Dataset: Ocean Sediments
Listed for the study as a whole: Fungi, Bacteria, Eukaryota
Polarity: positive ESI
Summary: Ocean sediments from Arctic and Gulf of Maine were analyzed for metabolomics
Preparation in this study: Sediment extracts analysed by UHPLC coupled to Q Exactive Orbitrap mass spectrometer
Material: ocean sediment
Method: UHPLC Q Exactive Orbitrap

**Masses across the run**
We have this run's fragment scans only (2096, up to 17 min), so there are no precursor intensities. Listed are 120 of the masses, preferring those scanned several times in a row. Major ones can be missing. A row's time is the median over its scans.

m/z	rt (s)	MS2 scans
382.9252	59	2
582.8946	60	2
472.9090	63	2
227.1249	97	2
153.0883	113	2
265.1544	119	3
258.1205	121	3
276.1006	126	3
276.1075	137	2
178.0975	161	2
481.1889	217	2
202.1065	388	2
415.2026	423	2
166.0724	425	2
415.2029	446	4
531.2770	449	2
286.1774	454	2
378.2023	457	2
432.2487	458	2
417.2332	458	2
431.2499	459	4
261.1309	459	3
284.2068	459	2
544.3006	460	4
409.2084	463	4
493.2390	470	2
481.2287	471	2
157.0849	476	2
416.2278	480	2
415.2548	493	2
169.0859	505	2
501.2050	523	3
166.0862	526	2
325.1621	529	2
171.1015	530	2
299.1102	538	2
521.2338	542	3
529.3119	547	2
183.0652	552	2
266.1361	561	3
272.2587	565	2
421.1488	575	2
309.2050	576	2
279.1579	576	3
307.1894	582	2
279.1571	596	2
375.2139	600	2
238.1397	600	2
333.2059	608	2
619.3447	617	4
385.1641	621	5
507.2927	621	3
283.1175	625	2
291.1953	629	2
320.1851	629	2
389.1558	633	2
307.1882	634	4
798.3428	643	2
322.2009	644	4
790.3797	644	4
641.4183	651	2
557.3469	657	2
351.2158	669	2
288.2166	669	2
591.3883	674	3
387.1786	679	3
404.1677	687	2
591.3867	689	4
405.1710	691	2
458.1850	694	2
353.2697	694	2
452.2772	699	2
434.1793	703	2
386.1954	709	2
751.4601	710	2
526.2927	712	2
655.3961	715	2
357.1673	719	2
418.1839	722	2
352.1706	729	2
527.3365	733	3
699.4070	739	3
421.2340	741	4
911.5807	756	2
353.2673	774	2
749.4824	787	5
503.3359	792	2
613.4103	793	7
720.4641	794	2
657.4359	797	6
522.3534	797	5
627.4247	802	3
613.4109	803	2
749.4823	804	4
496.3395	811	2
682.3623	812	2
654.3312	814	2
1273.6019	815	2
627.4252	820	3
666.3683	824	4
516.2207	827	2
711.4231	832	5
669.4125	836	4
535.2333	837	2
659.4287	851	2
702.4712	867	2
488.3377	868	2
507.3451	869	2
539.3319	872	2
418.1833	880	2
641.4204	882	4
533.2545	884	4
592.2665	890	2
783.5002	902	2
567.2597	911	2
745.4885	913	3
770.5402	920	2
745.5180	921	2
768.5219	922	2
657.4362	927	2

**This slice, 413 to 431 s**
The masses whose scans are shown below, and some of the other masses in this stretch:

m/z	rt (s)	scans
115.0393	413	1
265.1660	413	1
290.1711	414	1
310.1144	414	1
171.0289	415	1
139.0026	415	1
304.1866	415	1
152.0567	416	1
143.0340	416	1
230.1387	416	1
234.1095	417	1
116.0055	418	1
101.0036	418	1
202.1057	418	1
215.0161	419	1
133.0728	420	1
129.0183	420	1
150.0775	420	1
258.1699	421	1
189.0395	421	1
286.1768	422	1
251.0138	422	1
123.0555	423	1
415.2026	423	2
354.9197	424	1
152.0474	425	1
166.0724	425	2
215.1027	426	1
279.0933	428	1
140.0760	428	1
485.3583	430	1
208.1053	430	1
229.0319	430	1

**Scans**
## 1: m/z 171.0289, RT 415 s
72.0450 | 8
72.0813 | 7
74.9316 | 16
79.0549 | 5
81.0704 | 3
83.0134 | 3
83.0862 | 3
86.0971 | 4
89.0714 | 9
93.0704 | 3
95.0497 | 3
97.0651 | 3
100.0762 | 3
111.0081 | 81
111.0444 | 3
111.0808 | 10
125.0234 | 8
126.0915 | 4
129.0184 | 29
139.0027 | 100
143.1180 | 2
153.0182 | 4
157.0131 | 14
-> Ion C7H7O5+, likely [M+H]+ of C7H6O5; structure open.
Possible structures (probability):
- methyl 2-(2,5-dioxofuran-3-yl)acetate, COC(=O)CC1=CC(=O)OC1=O as [M+H]+, p=18%
- 2-hydroxy-2-(2-methoxy-2-oxoethyl)butanedioic acid, COC(=O)CC(O)(CC(=O)O)C(=O)O as [M+H-2H2O]+, p=4%
- methyl (2E)-2-(4-hydroxy-5-oxofuran-2-ylidene)acetate, COC(=O)C=C1C=C(O)C(=O)O1 as [M+H]+, p=4%
- not listed, p=74%
Peak formulas, by exact mass:
- 111.0081 C5H3O3+ (C2H4O2 lost)
- 125.0234 C6H5O3+ (CH2O2 lost)
- 129.0184 C5H5O4+ (C2H2O lost)
- 157.0131 C6H5O5+ (CH2 lost)

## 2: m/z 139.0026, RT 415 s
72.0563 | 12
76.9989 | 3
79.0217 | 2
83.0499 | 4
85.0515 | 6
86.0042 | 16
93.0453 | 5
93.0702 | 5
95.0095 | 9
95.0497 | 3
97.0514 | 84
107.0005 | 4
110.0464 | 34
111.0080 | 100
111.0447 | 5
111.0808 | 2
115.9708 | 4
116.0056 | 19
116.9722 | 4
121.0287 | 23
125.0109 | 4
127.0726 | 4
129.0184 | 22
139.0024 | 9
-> Ion formula C6H3O4+; adduct and structure open.

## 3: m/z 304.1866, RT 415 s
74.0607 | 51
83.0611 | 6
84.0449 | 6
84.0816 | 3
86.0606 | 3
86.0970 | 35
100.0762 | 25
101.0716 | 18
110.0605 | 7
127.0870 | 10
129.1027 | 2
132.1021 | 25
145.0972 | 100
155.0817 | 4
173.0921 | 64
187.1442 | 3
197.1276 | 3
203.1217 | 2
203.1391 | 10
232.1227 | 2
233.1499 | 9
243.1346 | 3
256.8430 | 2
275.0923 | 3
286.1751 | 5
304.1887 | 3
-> Ion C13H26N3O5+, likely [M+H]+ of C13H25N3O5; structure open. Class: Polypeptides.
Possible structures for C13H25N3O5 [M+H]+ (probability):
- Ala-Thr-Leu, CC(C)CC(NC(=O)C(NC(=O)C(C)N)C(C)O)C(=O)O, p=11%
- Thr-Ala-Leu, CC(C)CC(NC(=O)C(C)NC(=O)C(N)C(C)O)C(=O)O, p=6%
- Ala-Thr-Ile, CCC(C)C(NC(=O)C(NC(=O)C(C)N)C(C)O)C(=O)O, p=4%
- not listed, p=79%
Peak formulas, by exact mass:
- 74.0607 C3H8NO+
- 83.0611 C4H7N2+
- 84.0449 C4H6NO+
- 86.0970 C5H12N+
- 100.0762 C5H10NO+
- 101.0716 C4H9N2O+
- 110.0605 C6H8NO+ (C7H18N2O4 lost)
- 127.0870 C6H11N2O+ (C7H15NO4 lost)
- 132.1021 C6H14NO2+ (C7H12N2O3 lost)
- 145.0972 C6H13N2O2+ (C7H13NO3 lost)
- 155.0817 C7H11N2O2+ (C6H15NO3 lost)
- 173.0921 C7H13N2O3+ (C6H13NO2 lost)
- 203.1391 C9H19N2O3+ (C4H7NO2 lost)
- 233.1499 C10H21N2O4+ (C3H5NO lost)
- 304.1887 C13H26N3O5+ (precursor)

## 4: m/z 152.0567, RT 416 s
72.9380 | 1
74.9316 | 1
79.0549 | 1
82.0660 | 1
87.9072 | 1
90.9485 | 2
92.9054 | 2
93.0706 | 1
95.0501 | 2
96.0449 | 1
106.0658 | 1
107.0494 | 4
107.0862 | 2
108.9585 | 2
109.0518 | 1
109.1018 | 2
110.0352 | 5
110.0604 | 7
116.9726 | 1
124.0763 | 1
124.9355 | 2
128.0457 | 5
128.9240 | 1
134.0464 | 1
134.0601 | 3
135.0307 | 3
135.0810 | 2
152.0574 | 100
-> Precursor loses NH3 to 135.0307, HNCO to 109.0518. By mass alone: 135.0307 C5H3N4O+, 134.0464 C5H4N5+, 110.0604 C6H8NO+, 110.0352 C4H4N3O+, 107.0494 C7H7O+, 96.0449 C5H6NO+, 79.0549 C6H7+.

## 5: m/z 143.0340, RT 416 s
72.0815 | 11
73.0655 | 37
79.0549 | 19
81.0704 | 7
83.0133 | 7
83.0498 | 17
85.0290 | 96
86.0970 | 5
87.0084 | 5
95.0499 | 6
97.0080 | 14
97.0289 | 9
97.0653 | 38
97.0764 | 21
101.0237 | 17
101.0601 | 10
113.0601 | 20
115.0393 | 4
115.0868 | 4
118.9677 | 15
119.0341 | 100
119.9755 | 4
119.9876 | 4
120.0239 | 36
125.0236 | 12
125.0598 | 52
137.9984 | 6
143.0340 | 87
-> Tentative composition C6H7O4+.

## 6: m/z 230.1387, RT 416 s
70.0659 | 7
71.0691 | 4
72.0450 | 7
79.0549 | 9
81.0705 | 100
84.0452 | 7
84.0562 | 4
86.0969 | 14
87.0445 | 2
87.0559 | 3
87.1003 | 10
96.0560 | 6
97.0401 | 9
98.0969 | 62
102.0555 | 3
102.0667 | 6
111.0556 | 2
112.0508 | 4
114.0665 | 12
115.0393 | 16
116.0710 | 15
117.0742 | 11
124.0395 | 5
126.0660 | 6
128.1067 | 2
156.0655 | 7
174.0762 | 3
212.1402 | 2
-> Ion formula C11H20NO4+; adduct and structure open.
Peak formulas, by exact mass:
- 70.0659 C4H8N+ (C7H12O4 lost)
- 72.0450 C3H6NO+ (C8H14O3 lost)
- 79.0549 C6H7+ (C5H13NO4 lost)
- 81.0705 C6H9+ (C5H11NO4 lost)
- 84.0452 C4H6NO+ (C7H14O3 lost)
- 86.0969 C5H12N+ (C6H8O4 lost)
- 98.0969 C6H12N+ (C5H8O4 lost)
- 115.0393 C5H7O3+ (C6H13NO lost)
- 116.0710 C5H10NO2+ (C6H10O2 lost)
- 124.0395 C6H6NO2+
- 156.0655 C7H10NO3+ (C4H10O lost)

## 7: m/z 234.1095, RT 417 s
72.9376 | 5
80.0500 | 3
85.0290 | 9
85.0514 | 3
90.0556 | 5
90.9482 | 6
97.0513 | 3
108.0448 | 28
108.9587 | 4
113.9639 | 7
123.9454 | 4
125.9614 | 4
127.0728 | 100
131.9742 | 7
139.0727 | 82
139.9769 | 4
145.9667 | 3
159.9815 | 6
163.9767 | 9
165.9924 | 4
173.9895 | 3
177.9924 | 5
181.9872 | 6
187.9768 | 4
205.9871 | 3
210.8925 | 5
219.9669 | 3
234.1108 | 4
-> By mass alone: 108.0448 C6H6NO+, 90.0556 C3H8NO2+, 85.0290 C4H5O2+.

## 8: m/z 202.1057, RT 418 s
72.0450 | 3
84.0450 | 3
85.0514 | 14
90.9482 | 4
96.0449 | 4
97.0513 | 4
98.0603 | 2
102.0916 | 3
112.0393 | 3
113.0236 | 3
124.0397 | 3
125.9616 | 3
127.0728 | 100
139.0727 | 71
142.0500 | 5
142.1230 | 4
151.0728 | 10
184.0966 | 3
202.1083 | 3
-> Precursor loses C2H5NO2 to 127.0728. By mass alone: 142.0500 C6H8NO3+.

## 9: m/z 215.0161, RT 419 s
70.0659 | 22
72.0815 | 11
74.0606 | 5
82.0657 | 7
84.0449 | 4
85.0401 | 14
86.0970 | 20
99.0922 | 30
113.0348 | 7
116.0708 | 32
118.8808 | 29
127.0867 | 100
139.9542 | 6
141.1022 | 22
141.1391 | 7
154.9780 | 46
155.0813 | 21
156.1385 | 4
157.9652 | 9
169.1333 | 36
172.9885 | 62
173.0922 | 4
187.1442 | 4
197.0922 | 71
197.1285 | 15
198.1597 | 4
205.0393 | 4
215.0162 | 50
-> Not annotated.

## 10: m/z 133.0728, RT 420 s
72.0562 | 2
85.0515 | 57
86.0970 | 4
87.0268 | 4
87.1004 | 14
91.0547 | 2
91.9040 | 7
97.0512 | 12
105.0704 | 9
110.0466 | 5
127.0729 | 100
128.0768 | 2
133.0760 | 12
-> Precursor loses 2 H2O to 97.0512.

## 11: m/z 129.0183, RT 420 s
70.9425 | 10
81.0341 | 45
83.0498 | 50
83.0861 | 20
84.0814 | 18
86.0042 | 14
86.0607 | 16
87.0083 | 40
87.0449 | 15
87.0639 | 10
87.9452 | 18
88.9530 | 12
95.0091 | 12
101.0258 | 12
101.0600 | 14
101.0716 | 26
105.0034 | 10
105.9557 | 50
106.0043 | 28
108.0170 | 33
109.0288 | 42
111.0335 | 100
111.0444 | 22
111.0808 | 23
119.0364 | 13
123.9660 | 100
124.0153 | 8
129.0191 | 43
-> Precursor loses C2H2O to 87.0083. By mass alone: 87.0083 C3H3O3+, 81.0341 C5H5O+.

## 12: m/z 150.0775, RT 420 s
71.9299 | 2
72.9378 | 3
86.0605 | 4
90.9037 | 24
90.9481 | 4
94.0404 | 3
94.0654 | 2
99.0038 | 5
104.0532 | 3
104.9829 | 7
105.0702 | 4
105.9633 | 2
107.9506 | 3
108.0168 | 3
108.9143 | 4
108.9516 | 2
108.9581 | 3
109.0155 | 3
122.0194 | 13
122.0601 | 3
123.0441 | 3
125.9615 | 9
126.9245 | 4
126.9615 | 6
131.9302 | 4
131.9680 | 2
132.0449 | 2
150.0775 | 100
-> Tentative composition C6H8N5+.

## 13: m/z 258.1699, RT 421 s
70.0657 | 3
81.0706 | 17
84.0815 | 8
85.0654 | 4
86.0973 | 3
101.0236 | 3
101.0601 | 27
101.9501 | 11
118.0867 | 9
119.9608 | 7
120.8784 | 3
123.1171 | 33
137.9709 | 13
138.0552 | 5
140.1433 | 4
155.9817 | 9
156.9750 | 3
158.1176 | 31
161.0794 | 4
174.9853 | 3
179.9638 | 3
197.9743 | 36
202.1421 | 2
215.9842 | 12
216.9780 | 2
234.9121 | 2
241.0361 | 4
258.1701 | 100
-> Ion formula C13H24NO4+; adduct and structure open.
Possible structures for C13H23NO4 [M+H]+ (probability):
- 4-oxo-4-(2,2,6,6-tetramethylpiperidin-4-yl)oxybutanoic acid, CC1(C)CC(OC(=O)CCC(=O)O)CC(C)(C)N1, p=12%
- not listed, p=88%
Peak formulas, by exact mass:
- 70.0657 C4H8N+ (C9H16O4 lost)
- 81.0706 C6H9+ (C7H15NO4 lost)
- 84.0815 C5H10N+ (C8H14O4 lost)
- 85.0654 C5H9O+ (C8H15NO3 lost)
- 86.0973 C5H12N+ (C8H12O4 lost)
- 101.0236 C4H5O3+ (C9H19NO lost)
- 101.0601 C5H9O2+ (C8H15NO2 lost)
- 118.0867 C5H12NO2+ (C8H12O2 lost)
- 123.1171 C9H15+ (C4H9NO4 lost)
- 138.0552 C7H8NO2+
- 140.1433 C9H18N+ (C4H6O4 lost)
- 158.1176 C8H16NO2+ (C5H8O2 lost)
- 258.1701 C13H24NO4+ (precursor)

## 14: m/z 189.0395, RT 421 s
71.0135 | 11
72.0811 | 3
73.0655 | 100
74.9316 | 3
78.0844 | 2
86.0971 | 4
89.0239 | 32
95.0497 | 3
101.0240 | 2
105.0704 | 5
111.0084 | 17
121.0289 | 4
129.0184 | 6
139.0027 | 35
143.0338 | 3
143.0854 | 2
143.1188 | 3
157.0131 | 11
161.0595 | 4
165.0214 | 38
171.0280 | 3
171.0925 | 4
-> Ion formula C7H9O6+; adduct and structure open.
Peak formulas, by exact mass:
- 71.0135 C3H3O2+ (C4H6O4 lost)
- 73.0655 C4H9O+ (C3O5 lost)
- 89.0239 C3H5O3+ (C4H4O3 lost)
- 111.0084 C5H3O3+ (C2H6O3 lost)
- 129.0184 C5H5O4+ (C2H4O2 lost)
- 157.0131 C6H5O5+ (CH4O lost)

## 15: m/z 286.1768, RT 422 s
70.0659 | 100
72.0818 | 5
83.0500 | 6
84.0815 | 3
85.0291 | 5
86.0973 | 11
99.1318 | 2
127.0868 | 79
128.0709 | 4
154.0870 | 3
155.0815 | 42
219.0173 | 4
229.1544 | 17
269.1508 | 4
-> Ion C13H24N3O4+, likely [M+H]+ of C13H23N3O4; structure open.
Possible structures for C13H23N3O4 [M+H]+ (probability):
- Gly-Pro-Ile, CCC(C)C(NC(=O)C1CCCN1C(=O)CN)C(=O)O, p=16%
- Gly-Pro-Leu, CC(C)CC(NC(=O)C1CCCN1C(=O)CN)C(=O)O, p=10%
- not listed, p=74%
Peak formulas, by exact mass:
- 70.0659 C4H8N+
- 72.0818 C4H10N+
- 83.0500 C5H7O+
- 85.0291 C4H5O2+
- 86.0973 C5H12N+
- 127.0868 C6H11N2O+ (C7H13NO3 lost)
- 155.0815 C7H11N2O2+ (C6H13NO2 lost)
- 229.1544 C11H21N2O3+ (C2H3NO lost)

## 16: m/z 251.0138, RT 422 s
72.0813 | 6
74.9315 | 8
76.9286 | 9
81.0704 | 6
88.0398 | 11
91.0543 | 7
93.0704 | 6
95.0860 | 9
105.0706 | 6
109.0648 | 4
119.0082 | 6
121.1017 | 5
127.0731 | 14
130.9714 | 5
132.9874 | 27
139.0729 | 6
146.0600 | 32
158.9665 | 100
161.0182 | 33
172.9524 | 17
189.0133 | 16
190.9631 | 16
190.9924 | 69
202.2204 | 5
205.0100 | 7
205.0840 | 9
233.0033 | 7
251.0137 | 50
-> Reads as calcium adduct ion (CaC6H13NO5S+).

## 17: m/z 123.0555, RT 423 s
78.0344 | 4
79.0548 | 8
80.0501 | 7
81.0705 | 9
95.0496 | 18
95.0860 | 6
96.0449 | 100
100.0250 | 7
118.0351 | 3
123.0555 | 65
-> Ion formula C6H7N2O+; adduct and structure open.
Peak formulas, by exact mass:
- 80.0501 C5H6N+ (HNCO lost)
- 96.0449 C5H6NO+ (HCN lost)
- 123.0555 C6H7N2O+ (precursor)

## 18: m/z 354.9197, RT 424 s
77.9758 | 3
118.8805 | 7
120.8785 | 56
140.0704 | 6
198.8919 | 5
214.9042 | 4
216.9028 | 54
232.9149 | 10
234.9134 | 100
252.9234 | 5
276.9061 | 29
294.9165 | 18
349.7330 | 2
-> Likely inorganic or metal-containing ion.

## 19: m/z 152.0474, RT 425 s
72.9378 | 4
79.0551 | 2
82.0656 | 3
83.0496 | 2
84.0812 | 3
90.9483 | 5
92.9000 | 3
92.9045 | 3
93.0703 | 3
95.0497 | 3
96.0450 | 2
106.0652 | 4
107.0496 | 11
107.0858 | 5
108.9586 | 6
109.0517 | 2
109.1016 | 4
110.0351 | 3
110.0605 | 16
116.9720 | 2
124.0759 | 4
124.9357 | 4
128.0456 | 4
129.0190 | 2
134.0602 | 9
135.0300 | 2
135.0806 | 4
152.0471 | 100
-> By mass alone: 110.0351 C4H4N3O+, 107.0496 C7H7O+, 96.0450 C5H6NO+, 95.0497 C6H7O+, 84.0812 C5H10N+, 83.0496 C5H7O+.

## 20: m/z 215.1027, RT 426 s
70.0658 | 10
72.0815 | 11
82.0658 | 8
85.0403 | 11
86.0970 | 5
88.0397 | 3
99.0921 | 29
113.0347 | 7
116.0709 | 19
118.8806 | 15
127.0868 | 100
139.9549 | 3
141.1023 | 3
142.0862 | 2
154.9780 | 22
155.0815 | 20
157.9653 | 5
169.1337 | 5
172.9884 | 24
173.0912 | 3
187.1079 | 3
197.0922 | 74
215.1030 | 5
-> Ion C9H15N2O4+, likely [M+H]+ of C9H14N2O4; structure open.
Possible structures for C9H14N2O4 [M+H]+ (probability):
- Cairomycin A, CC(C)C1NC(=O)C(CC(=O)O)NC1=O, p=10%
- not listed, p=90%
Peak formulas, by exact mass:
- 70.0658 C4H8N+ (C5H7NO4 lost)
- 72.0815 C4H10N+ (C5H5NO4 lost)
- 82.0658 C5H8N+ (C4H7NO4 lost)
- 85.0403 C3H5N2O+ (C6H10O3 lost)
- 86.0970 C5H12N+ (C4H3NO4 lost)
- 99.0921 C5H11N2+ (C4H4O4 lost)
- 113.0347 C4H5N2O2+ (C5H10O2 lost)
- 116.0709 C5H10NO2+ (C4H5NO2 lost)
- 127.0868 C6H11N2O+ (C3H4O3 lost)
- 155.0815 C7H11N2O2+ (C2H4O2 lost)
- 197.0922 C9H13N2O3+ (H2O lost)
- 215.1030 C9H15N2O4+ (precursor)

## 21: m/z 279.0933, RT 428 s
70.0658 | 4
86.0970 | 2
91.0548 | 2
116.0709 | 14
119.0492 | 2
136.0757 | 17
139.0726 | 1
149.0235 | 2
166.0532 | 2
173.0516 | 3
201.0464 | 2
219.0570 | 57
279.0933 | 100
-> By mass alone: 136.0757 C8H10NO+.

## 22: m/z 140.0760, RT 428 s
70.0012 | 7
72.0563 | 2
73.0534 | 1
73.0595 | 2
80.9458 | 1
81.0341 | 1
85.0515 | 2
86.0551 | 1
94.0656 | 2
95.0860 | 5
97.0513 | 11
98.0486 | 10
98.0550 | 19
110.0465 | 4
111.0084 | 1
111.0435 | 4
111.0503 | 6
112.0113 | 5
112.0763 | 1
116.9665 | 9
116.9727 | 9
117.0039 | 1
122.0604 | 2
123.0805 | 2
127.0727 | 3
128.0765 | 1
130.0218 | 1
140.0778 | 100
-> Unknown.

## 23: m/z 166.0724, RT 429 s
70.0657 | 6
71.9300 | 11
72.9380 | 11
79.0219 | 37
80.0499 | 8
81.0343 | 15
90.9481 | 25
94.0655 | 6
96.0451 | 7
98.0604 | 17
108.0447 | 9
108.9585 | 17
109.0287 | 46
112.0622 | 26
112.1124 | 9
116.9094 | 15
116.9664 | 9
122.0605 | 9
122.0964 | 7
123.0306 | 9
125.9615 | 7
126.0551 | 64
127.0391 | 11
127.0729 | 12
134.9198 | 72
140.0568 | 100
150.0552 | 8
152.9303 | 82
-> Ion C6H8N5O+, likely [M+H]+ of C6H7N5O; structure open. Much of the strong signal is not assigned to this ion.

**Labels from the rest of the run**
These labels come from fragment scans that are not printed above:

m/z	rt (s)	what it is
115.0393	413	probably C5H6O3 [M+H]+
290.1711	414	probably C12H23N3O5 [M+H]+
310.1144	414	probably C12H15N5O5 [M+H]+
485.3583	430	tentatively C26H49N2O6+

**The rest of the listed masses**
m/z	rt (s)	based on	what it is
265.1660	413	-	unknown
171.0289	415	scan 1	probably C7H6O5 [M+H]+
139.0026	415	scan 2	probably C6H3O4+
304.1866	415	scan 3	probably C13H25N3O5 [M+H]+
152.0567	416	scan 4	unknown
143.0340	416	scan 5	tentatively C6H7O4+
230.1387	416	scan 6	C11H20NO4+
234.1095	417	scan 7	unknown
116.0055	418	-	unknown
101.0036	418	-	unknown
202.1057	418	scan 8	unknown
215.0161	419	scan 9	unknown
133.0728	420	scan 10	unknown
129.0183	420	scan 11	unknown
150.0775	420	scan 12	tentatively C6H8N5+
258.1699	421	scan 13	C13H24NO4+
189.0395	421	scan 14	C7H9O6+
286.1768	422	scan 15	probably C13H23N3O4 [M+H]+
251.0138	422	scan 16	probably a calcium adduct ion
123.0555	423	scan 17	C6H7N2O+
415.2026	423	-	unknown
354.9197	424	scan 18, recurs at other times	probably an inorganic or metal-containing ion (perhaps background, or a peak's tail)
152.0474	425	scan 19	unknown
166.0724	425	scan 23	probably C6H7N5O [M+H]+ (the spectrum may be mixed)
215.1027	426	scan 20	probably C9H14N2O4 [M+H]+
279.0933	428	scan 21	unknown
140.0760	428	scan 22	unknown
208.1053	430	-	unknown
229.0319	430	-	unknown